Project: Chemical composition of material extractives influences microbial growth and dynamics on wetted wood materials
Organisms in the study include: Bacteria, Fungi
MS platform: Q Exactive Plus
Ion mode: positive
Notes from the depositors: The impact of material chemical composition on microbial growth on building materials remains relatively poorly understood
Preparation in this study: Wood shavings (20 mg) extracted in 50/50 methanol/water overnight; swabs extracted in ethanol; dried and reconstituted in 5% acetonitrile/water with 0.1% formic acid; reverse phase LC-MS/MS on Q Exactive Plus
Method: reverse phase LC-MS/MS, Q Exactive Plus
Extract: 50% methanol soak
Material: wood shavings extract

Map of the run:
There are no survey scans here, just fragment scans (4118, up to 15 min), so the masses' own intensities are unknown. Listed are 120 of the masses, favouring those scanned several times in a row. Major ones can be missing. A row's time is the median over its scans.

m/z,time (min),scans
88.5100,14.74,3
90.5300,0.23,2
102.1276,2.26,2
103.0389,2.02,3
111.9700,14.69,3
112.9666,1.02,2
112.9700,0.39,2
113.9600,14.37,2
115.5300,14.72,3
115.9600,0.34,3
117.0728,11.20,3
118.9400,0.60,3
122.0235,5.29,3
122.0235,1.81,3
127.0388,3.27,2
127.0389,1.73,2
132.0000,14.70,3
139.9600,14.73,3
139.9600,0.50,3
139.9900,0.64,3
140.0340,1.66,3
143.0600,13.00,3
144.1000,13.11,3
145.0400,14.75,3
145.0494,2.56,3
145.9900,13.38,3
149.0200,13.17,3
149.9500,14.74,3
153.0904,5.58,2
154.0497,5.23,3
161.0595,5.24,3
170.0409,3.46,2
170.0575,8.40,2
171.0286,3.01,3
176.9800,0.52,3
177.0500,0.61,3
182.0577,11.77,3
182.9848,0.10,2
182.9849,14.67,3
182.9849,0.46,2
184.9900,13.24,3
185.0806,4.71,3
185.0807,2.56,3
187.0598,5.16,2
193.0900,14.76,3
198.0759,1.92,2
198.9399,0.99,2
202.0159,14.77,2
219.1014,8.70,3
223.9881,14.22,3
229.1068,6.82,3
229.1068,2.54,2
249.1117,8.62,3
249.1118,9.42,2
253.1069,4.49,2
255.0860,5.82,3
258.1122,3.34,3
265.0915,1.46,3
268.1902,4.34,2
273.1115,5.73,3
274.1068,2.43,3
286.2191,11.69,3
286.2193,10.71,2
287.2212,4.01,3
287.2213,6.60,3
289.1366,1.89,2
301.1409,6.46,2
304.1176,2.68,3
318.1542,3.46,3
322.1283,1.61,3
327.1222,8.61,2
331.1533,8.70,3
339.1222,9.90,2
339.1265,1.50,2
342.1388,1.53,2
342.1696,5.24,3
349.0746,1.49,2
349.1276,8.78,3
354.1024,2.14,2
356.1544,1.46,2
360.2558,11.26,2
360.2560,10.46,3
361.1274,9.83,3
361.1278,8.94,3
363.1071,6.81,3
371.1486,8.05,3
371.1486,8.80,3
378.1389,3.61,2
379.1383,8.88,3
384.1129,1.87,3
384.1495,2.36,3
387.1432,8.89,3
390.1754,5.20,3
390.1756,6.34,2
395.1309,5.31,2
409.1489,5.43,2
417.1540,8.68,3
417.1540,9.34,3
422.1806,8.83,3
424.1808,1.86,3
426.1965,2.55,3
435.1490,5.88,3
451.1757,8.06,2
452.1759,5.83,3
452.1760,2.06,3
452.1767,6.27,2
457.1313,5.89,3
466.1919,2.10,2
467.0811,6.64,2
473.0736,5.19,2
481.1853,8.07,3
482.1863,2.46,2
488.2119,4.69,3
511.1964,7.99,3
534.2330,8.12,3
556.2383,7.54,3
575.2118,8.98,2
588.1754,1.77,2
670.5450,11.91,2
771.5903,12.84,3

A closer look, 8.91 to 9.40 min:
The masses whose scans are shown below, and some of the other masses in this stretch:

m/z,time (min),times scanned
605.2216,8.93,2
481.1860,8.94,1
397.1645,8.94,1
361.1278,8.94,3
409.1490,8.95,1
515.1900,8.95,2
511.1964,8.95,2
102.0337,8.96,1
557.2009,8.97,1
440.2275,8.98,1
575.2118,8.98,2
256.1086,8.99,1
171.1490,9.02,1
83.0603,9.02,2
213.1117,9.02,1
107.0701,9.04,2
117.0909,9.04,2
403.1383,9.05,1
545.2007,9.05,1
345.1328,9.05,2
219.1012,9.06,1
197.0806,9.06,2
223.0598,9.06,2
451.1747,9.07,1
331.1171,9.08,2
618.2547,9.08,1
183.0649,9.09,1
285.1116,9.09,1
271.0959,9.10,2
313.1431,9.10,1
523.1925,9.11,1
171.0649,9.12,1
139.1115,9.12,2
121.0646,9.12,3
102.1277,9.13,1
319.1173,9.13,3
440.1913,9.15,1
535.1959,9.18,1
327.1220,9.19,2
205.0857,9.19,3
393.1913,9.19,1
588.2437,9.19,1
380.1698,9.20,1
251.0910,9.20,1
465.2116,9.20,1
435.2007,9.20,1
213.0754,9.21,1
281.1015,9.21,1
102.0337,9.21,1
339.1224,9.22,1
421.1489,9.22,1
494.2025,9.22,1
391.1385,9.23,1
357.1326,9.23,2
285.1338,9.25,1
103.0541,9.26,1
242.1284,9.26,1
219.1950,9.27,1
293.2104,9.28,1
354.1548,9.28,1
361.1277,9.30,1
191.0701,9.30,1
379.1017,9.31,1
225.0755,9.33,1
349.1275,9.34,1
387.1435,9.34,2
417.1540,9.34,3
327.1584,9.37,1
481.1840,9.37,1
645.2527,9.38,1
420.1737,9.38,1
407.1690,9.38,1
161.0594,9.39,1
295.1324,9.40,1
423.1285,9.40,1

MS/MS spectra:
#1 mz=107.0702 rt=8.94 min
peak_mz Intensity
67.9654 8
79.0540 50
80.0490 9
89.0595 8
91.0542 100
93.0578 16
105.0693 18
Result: Ion formula C4H11O3+; adduct and structure open. This scan alone may not settle the call. Some main peaks are unassigned, so the spectrum may be mixed.

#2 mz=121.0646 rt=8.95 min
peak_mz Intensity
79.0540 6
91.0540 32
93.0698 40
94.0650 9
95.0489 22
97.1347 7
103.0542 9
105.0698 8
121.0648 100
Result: Ion formula C8H9O+; adduct and structure open. Estimated probability 0.99. Class: Benzene and substituted derivatives.
Peaks: 121.0648 precursor; 103.0542 C8H7+; 95.0489 C6H7O+; 93.0698 C7H9+; 91.0540 C7H7+; 79.0540 C6H7+

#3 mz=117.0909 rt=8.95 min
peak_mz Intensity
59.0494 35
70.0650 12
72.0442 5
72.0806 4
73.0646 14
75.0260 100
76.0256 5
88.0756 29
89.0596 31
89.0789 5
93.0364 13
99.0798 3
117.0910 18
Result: Neutral losses: C2H4 to 89.0596. Small ions: 89.0596 C4H9O2+, 88.0756 C4H10NO+, 73.0646 C4H9O+, 70.0650 C4H8N+, 59.0494 C3H7O+. Formula: undetermined. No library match.

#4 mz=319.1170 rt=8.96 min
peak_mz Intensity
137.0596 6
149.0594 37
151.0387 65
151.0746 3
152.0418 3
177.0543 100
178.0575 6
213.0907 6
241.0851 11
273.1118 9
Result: Ion C17H19O6+, likely [M+H]+ of C17H18O6; structure open. Estimated probability 1.00.
Chance of each structure for C17H18O6 [M+H]+: COc1cc(C(=O)C(CO)c2ccc(O)c(OC)c2)ccc1O: 41%; Erone, COc1cc(C(=O)C(CO)Oc2ccccc2OC)ccc1O: 18%; COc1ccc(C(=O)C(O)Cc2ccc(O)c(OC)c2)c(O)c1: 7%; COc1ccc(O)c(C(=O)C(CO)c2ccc(OC)c(O)c2)c1: 4%; not listed: 30%
Peaks: 273.1118 C16H17O4+; 241.0851 C15H13O3+; 213.0907 C14H13O2+; 177.0543 C10H9O3+; 151.0387 C8H7O3+; 149.0594 C9H9O2+; 137.0596 C8H9O2+

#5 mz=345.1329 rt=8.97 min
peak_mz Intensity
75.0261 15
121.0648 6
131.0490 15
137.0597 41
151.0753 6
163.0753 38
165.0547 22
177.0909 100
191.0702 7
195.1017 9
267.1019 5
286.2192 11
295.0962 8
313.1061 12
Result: Ion formula C19H21O6+; adduct and structure open. Estimated probability 1.00.
Peaks: 313.1061 C18H17O5+; 295.0962 C18H15O4+; 267.1019 C17H15O3+; 195.1017 C11H15O3+; 191.0702 C11H11O3+; 177.0909 C11H13O2+; 165.0547 C9H9O3+; 163.0753 C10H11O2+; 151.0753 C9H11O2+; 137.0597 C8H9O2+; 131.0490 C9H7O+; 121.0648 C8H9O+

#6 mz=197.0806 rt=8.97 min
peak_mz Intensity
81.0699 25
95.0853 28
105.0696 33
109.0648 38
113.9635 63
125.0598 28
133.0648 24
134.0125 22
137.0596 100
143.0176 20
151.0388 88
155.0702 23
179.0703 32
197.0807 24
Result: Ion C10H13O4+, likely [M+H]+ of C10H12O4; structure open. Estimated probability 0.74.
Peaks: 197.0807 precursor; 179.0703 C10H11O3+; 155.0702 C8H11O3+; 151.0388 C8H7O3+; 137.0596 C8H9O2+; 133.0648 C9H9O+; 125.0598 C7H9O2+; 109.0648 C7H9O+; 105.0696 C8H9+; 95.0853 C7H11+; 81.0699 C6H9+

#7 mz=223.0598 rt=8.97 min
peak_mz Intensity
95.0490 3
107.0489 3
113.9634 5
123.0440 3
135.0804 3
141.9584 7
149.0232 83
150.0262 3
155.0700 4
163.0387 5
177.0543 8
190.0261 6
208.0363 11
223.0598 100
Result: Ion C11H11O5+, likely [M+H]+ of C11H10O5; structure open. Estimated probability 0.93.
Chance of each structure for C11H10O5 [M+H]+: ethyl 2-(1,3-benzodioxol-5-yl)-2-oxoacetate, CCOC(=O)C(=O)c1ccc2c(c1)OCO2: 5%; 2-(2-oxopropoxycarbonyl)benzoic acid, CC(=O)COC(=O)c1ccccc1C(=O)O: 4%; 2-(oxiran-2-ylmethoxycarbonyl)benzoic acid, O=C(O)c1ccccc1C(=O)OCC1CO1: 3%; not listed: 88%
Peaks: 223.0598 precursor; 208.0363 C10H8O5+•; 177.0543 C10H9O3+; 163.0387 C9H7O3+; 149.0232 C8H5O3+; 123.0440 C7H7O2+; 107.0489 C7H7O+

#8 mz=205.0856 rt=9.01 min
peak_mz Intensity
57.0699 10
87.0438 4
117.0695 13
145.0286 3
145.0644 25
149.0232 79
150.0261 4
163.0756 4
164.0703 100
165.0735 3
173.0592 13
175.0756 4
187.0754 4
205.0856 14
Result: Ion formula C12H13O3+; adduct and structure open. Estimated probability 0.96.
Chance of each structure: Monobutyl phthalate, CCCCOC(=O)c1ccccc1C(=O)O as [M+H-H2O]+: 21%; Diethyl phthalate, CCOC(=O)c1ccccc1C(=O)OCC as [M+H-H2O]+: 4%; methyl 2,3-dihydro-1-benzoxepine-4-carboxylate, COC(=O)C1=Cc2ccccc2OCC1 as [M+H]+: 3%; not listed: 72%
Peaks: 205.0856 precursor; 175.0756 C11H11O2+; 173.0592 C11H9O2+; 149.0232 C8H5O3+; 145.0644 C10H9O+; 117.0695 C9H9+; 87.0438 C4H7O2+; 57.0699 C4H9+

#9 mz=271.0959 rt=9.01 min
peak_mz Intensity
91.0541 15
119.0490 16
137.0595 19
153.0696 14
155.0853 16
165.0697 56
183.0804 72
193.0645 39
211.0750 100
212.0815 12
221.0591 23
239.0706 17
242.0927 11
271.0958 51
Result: Ion formula C16H15O4+; adduct and structure open. Estimated probability 1.00. Class: Stilbenes.
Peaks: 271.0958 precursor; 242.0927 C15H14O3+•; 239.0706 C15H11O3+; 221.0591 C15H9O2+; 211.0750 C14H11O2+; 193.0645 C14H9O+; 183.0804 C13H11O+; 165.0697 C13H9+; 155.0853 C12H11+; 153.0696 C12H9+; 137.0595 C8H9O2+; 119.0490 C8H7O+; 91.0541 C7H7+

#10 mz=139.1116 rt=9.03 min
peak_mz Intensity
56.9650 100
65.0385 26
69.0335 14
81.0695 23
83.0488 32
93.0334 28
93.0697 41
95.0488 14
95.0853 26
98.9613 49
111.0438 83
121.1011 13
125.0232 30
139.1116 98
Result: Ion formula C9H15O+; adduct and structure open.

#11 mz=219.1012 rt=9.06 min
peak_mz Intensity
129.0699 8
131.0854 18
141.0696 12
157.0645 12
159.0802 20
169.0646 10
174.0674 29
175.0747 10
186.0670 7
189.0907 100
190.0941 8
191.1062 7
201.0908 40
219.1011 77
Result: Ion formula C13H15O3+; adduct and structure open. Estimated probability 1.00.
Peaks: 219.1011 precursor; 201.0908 C13H13O2+; 191.1062 C12H15O2+; 189.0907 C12H13O2+; 175.0747 C11H11O2+; 174.0674 C11H10O2+•; 169.0646 C12H9O+; 159.0802 C11H11O+; 157.0645 C11H9O+; 141.0696 C11H9+; 131.0854 C10H11+; 129.0699 C10H9+

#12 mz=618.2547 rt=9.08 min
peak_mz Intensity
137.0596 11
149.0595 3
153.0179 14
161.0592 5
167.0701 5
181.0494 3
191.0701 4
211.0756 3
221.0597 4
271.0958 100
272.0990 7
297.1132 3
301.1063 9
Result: Formula: undetermined. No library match.

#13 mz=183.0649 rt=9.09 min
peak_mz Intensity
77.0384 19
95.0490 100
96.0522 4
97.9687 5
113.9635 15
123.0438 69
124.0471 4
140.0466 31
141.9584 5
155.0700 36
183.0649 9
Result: Syringaldehyde, C9H10O4, [M+H]+, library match (level 2). SMILES COc1cc(C=O)cc(OC)c1O. Compound class: Benzenoids / Phenols.
Peaks: 183.0649 precursor; 155.0700 C8H11O3+; 140.0466 C7H8O3+•; 123.0438 C7H7O2+; 95.0490 C6H7O+; 77.0384 C6H5+ phenyl

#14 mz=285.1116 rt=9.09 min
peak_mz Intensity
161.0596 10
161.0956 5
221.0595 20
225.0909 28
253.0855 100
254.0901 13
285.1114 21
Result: Ion formula C17H17O4+; adduct and structure open. Estimated probability 1.00.
Peaks: 285.1114 precursor; 253.0855 C16H13O3+; 225.0909 C15H13O2+; 221.0595 C15H9O2+; 161.0956 C11H13O+; 161.0596 C10H9O2+

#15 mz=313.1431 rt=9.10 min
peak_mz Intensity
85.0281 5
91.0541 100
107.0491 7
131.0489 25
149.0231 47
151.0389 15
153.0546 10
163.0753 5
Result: Ion formula C19H21O4+; adduct and structure open. Estimated probability 1.00. Class: Benzene and substituted derivatives.
Peaks: 163.0753 C10H11O2+; 153.0546 C8H9O3+; 151.0389 C8H7O3+; 149.0231 C8H5O3+; 131.0489 C9H7O+; 107.0491 C7H7O+; 91.0541 C7H7+; 85.0281 C4H5O2+

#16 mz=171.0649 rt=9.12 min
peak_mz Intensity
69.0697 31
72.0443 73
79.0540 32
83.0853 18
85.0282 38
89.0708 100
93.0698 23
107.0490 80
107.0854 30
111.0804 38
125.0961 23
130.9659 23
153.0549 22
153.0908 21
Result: Ion C8H11O4+, likely [M+H]+ of C8H10O4; structure open. Estimated probability 0.79.
Chance of each structure for C8H10O4 [M+H]+: 3,4-dihydroxyphenylglycol, OCC(O)c1ccc(O)c(O)c1: 18%; 1,6-dihydroxy-5-methylcyclohexa-2,4-dienecarboxylic acid, CC1=CC=CC(O)(C(=O)O)C1O: 4%; not listed: 78%
Peaks: 153.0549 C8H9O3+; 107.0490 C7H7O+; 93.0698 C7H9+; 85.0282 C4H5O2+; 83.0853 C6H11+; 79.0540 C6H7+; 69.0697 C5H9+

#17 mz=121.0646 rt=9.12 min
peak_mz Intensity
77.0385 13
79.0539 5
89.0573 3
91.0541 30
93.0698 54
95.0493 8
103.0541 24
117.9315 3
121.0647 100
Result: Ion formula C8H9O+; adduct and structure open. Estimated probability 1.00.
Peaks: 121.0647 precursor; 103.0541 C8H7+; 95.0493 C6H7O+; 93.0698 C7H9+; 91.0541 C7H7+; 79.0539 C6H7+; 77.0385 C6H5+

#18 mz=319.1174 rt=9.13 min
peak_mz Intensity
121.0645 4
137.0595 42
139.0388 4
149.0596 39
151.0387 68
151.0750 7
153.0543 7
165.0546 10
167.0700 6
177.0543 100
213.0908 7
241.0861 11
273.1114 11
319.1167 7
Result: Ion C17H19O6+, likely [M+H]+ of C17H18O6; structure open. Estimated probability 0.87.
Chance of each structure for C17H18O6 [M+H]+: Erone, COc1cc(C(=O)C(CO)Oc2ccccc2OC)ccc1O: 8%; COc1cc(C(=O)C(CO)c2ccc(O)c(OC)c2)ccc1O: 3%; not listed: 89%
Peaks: 319.1167 precursor; 273.1114 C16H17O4+; 241.0861 C15H13O3+; 213.0908 C14H13O2+; 177.0543 C10H9O3+; 167.0700 C9H11O3+; 165.0546 C9H9O3+; 153.0543 C8H9O3+; 151.0750 C9H11O2+; 151.0387 C8H7O3+; 149.0596 C9H9O2+; 139.0388 C7H7O3+; 137.0595 C8H9O2+; 121.0645 C8H9O+

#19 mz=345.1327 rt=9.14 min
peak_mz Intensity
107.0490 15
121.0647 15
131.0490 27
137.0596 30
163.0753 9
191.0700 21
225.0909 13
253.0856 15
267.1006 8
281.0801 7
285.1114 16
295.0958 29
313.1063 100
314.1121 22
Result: Ion formula C19H21O6+; adduct and structure open. Estimated probability 0.99.
Peaks: 313.1063 C18H17O5+; 295.0958 C18H15O4+; 285.1114 C17H17O4+; 281.0801 C17H13O4+; 267.1006 C17H15O3+; 253.0856 C16H13O3+; 225.0909 C15H13O2+; 191.0700 C11H11O3+; 163.0753 C10H11O2+; 137.0596 C8H9O2+; 131.0490 C9H7O+; 121.0647 C8H9O+; 107.0490 C7H7O+

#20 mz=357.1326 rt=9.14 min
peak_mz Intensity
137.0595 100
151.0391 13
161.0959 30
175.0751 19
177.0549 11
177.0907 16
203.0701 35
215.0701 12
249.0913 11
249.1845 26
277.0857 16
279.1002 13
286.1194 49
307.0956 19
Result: Ion formula C20H21O6+; adduct and structure open. Estimated probability 0.99.
Peaks: 307.0956 C19H15O4+; 286.1194 C17H18O4+•; 279.1002 C18H15O3+; 277.0857 C18H13O3+; 249.0913 C17H13O2+; 215.0701 C13H11O3+; 203.0701 C12H11O3+; 177.0907 C11H13O2+; 177.0549 C10H9O3+; 175.0751 C11H11O2+; 161.0959 C11H13O+; 151.0391 C8H7O3+; 137.0595 C8H9O2+

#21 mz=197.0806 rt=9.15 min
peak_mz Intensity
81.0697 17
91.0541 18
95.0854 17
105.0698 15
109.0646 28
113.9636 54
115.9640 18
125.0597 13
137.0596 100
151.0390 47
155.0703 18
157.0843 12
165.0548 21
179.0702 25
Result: Ion formula C10H13O4+; adduct and structure open. May be an in-source fragment. Estimated probability 1.00.
Peaks: 179.0702 C10H11O3+; 165.0548 C9H9O3+; 155.0703 C8H11O3+; 151.0390 C8H7O3+; 137.0596 C8H9O2+; 125.0597 C7H9O2+; 109.0646 C7H9O+; 105.0698 C8H9+; 95.0854 C7H11+; 91.0541 C7H7+; 81.0697 C6H9+

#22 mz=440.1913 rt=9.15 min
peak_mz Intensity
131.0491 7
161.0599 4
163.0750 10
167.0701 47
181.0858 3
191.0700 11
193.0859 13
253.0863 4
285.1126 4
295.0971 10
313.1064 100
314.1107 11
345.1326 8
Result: Ion C21H30NO9+, likely [M+NH4]+ of C21H26O9; structure open. Estimated probability 0.98.
Peaks: 345.1326 C19H21O6+; 313.1064 C18H17O5+; 295.0971 C18H15O4+; 193.0859 C11H13O3+; 191.0700 C11H11O3+; 167.0701 C9H11O3+; 163.0750 C10H11O2+; 161.0599 C10H9O2+; 131.0491 C9H7O+

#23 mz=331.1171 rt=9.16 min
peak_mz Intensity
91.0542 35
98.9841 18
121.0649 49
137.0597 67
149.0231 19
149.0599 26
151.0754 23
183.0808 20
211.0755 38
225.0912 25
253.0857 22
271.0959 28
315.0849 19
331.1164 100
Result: Ion formula probably C18H19O6+. Estimated probability 0.81.
Peaks: 331.1164 precursor; 315.0849 C17H15O6+; 271.0959 C16H15O4+; 253.0857 C16H13O3+; 225.0912 C15H13O2+; 211.0755 C14H11O2+; 183.0808 C13H11O+; 151.0754 C9H11O2+; 149.0599 C9H9O2+; 149.0231 C8H5O3+; 137.0597 C8H9O2+; 121.0649 C8H9O+; 91.0542 C7H7+

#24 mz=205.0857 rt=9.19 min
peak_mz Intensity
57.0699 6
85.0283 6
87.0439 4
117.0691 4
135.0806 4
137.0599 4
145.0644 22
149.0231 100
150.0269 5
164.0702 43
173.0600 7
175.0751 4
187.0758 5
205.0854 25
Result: Ion formula C12H13O3+; adduct and structure open. Estimated probability 0.99.
Peaks: 205.0854 precursor; 187.0758 C12H11O2+; 173.0600 C11H9O2+; 149.0231 C8H5O3+; 145.0644 C10H9O+; 135.0806 C9H11O+; 85.0283 C4H5O2+; 57.0699 C4H9+

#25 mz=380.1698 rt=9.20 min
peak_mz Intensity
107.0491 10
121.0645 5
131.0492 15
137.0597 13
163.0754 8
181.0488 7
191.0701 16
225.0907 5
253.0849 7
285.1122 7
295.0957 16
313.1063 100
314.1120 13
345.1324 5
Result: Ion C19H26NO7+, likely [M+NH4]+ of C19H22O7; structure open. Estimated probability 0.99.
Peaks: 345.1324 C19H21O6+; 313.1063 C18H17O5+; 295.0957 C18H15O4+; 285.1122 C17H17O4+; 253.0849 C16H13O3+; 191.0701 C11H11O3+; 181.0488 C9H9O4+; 163.0754 C10H11O2+; 137.0597 C8H9O2+; 131.0492 C9H7O+; 121.0645 C8H9O+; 107.0491 C7H7O+

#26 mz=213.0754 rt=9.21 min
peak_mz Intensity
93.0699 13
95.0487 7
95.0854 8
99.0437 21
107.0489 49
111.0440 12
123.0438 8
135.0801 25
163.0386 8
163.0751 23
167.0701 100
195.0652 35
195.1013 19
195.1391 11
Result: Ion C10H13O5+, likely [M+H]+ of C10H12O5; structure open. Estimated probability 0.94.
Peaks: 195.0652 C10H11O4+; 167.0701 C9H11O3+; 163.0386 C9H7O3+; 135.0801 C9H11O+; 123.0438 C7H7O2+; 111.0440 C6H7O2+; 107.0489 C7H7O+; 99.0437 C5H7O2+; 95.0854 C7H11+; 95.0487 C6H7O+; 93.0699 C7H9+

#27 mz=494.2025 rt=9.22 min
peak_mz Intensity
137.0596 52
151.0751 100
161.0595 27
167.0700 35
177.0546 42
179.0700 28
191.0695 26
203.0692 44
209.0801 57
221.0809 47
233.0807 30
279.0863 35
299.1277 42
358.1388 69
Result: Small ions: 137.0596 C8H9O2+. Formula: undetermined. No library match.

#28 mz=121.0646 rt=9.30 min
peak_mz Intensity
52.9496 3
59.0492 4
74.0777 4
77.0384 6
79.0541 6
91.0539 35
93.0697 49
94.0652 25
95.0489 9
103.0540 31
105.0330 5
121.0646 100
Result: Ion formula C8H9O+; adduct and structure open. Estimated probability 0.99. Class: Benzene and substituted derivatives. May be an in-source fragment.
Peaks: 121.0646 precursor; 105.0330 C7H5O+; 103.0540 C8H7+; 95.0489 C6H7O+; 93.0697 C7H9+; 91.0539 C7H7+; 79.0541 C6H7+; 77.0384 C6H5+

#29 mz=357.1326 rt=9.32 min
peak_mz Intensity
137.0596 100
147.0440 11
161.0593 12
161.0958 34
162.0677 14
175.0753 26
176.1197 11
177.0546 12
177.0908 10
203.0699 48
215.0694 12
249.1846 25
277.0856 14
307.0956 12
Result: Ion formula C20H21O6+; adduct and structure open. Estimated probability 1.00.
Peaks: 307.0956 C19H15O4+; 277.0856 C18H13O3+; 215.0694 C13H11O3+; 203.0699 C12H11O3+; 177.0908 C11H13O2+; 177.0546 C10H9O3+; 176.1197 C12H16O+•; 175.0753 C11H11O2+; 162.0677 C10H10O2+•; 161.0958 C11H13O+; 161.0593 C10H9O2+; 147.0440 C9H7O2+; 137.0596 C8H9O2+

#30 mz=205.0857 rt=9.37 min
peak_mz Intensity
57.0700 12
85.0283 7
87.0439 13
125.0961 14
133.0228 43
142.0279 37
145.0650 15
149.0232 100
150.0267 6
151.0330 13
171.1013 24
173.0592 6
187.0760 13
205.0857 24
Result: Ion formula C12H13O3+; adduct and structure open. Estimated probability 0.99.
Chance of each structure: Monobutyl phthalate, CCCCOC(=O)c1ccccc1C(=O)O as [M+H-H2O]+: 11%; 4-(3-methylbut-2-enoyl)benzoic acid, CC(C)=CC(=O)c1ccc(C(=O)O)cc1 as [M+H]+: 5%; not listed: 84%
Peaks: 205.0857 precursor; 187.0760 C12H11O2+; 173.0592 C11H9O2+; 149.0232 C8H5O3+; 145.0650 C10H9O+; 87.0439 C4H7O2+; 85.0283 C4H5O2+; 57.0700 C4H9+

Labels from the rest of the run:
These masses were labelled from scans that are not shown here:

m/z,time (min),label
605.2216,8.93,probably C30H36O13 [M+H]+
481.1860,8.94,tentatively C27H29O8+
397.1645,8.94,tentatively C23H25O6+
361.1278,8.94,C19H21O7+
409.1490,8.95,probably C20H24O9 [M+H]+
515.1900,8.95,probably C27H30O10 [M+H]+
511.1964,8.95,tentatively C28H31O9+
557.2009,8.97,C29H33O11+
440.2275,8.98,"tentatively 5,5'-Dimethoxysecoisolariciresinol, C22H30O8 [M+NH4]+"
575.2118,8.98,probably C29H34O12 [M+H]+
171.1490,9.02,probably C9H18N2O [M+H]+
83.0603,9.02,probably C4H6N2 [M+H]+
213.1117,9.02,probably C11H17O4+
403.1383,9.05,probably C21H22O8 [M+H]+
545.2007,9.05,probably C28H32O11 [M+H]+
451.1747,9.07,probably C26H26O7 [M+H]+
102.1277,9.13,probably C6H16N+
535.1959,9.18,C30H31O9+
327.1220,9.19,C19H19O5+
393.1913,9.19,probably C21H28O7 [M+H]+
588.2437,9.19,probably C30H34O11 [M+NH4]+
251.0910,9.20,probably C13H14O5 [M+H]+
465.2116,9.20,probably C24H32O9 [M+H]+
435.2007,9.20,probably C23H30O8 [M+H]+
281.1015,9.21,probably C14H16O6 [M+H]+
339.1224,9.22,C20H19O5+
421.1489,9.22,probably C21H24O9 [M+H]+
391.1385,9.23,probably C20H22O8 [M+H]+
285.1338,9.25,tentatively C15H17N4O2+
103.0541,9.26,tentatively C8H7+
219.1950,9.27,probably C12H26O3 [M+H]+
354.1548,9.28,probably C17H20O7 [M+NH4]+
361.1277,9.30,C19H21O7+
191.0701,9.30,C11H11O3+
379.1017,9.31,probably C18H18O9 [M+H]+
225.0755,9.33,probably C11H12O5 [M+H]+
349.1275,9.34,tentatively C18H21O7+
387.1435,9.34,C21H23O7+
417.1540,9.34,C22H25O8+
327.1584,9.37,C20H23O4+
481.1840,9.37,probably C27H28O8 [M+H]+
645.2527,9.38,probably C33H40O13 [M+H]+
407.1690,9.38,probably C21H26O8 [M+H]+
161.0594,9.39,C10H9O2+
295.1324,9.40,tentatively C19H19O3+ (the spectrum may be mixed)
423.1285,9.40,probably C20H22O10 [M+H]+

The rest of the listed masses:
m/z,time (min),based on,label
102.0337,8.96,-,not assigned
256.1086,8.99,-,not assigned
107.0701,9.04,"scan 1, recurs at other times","probably C4H11O3+ (the spectrum may be mixed) (perhaps background, or a peak's tail)"
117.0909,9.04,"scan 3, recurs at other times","not assigned (perhaps background, or a peak's tail)"
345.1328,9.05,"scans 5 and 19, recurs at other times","C19H21O6+ (perhaps background, or a peak's tail)"
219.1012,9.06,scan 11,C13H15O3+
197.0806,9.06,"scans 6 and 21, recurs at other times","probably C10H12O4 [M+H]+ (perhaps background, or a peak's tail)"
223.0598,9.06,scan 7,probably C11H10O5 [M+H]+
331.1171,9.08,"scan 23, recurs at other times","tentatively C18H19O6+ (perhaps background, or a peak's tail)"
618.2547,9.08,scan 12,not assigned
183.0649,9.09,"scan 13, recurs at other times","putatively Syringaldehyde, C9H10O4 [M+H]+ (perhaps background, or a peak's tail)"
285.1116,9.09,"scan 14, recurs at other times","C17H17O4+ (perhaps background, or a peak's tail)"
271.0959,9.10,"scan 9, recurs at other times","C16H15O4+ (perhaps background, or a peak's tail)"
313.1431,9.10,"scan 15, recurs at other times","C19H21O4+ (perhaps background, or a peak's tail)"
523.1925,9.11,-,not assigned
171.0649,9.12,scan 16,probably C8H10O4 [M+H]+
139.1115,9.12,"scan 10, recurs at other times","probably C9H15O+ (perhaps background, or a peak's tail)"
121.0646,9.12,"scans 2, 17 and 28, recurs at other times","C8H9O+ (perhaps background, or a peak's tail)"
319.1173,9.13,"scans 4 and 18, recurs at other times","probably C17H18O6 [M+H]+ (perhaps background, or a peak's tail)"
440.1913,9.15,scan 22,probably C21H26O9 [M+NH4]+
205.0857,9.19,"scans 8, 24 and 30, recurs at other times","C12H13O3+ (perhaps background, or a peak's tail)"
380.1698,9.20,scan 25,probably C19H22O7 [M+NH4]+
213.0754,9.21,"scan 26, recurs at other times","probably C10H12O5 [M+H]+ (perhaps background, or a peak's tail)"
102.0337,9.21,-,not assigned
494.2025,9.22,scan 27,not assigned
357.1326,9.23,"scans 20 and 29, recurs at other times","C20H21O6+ (perhaps background, or a peak's tail)"
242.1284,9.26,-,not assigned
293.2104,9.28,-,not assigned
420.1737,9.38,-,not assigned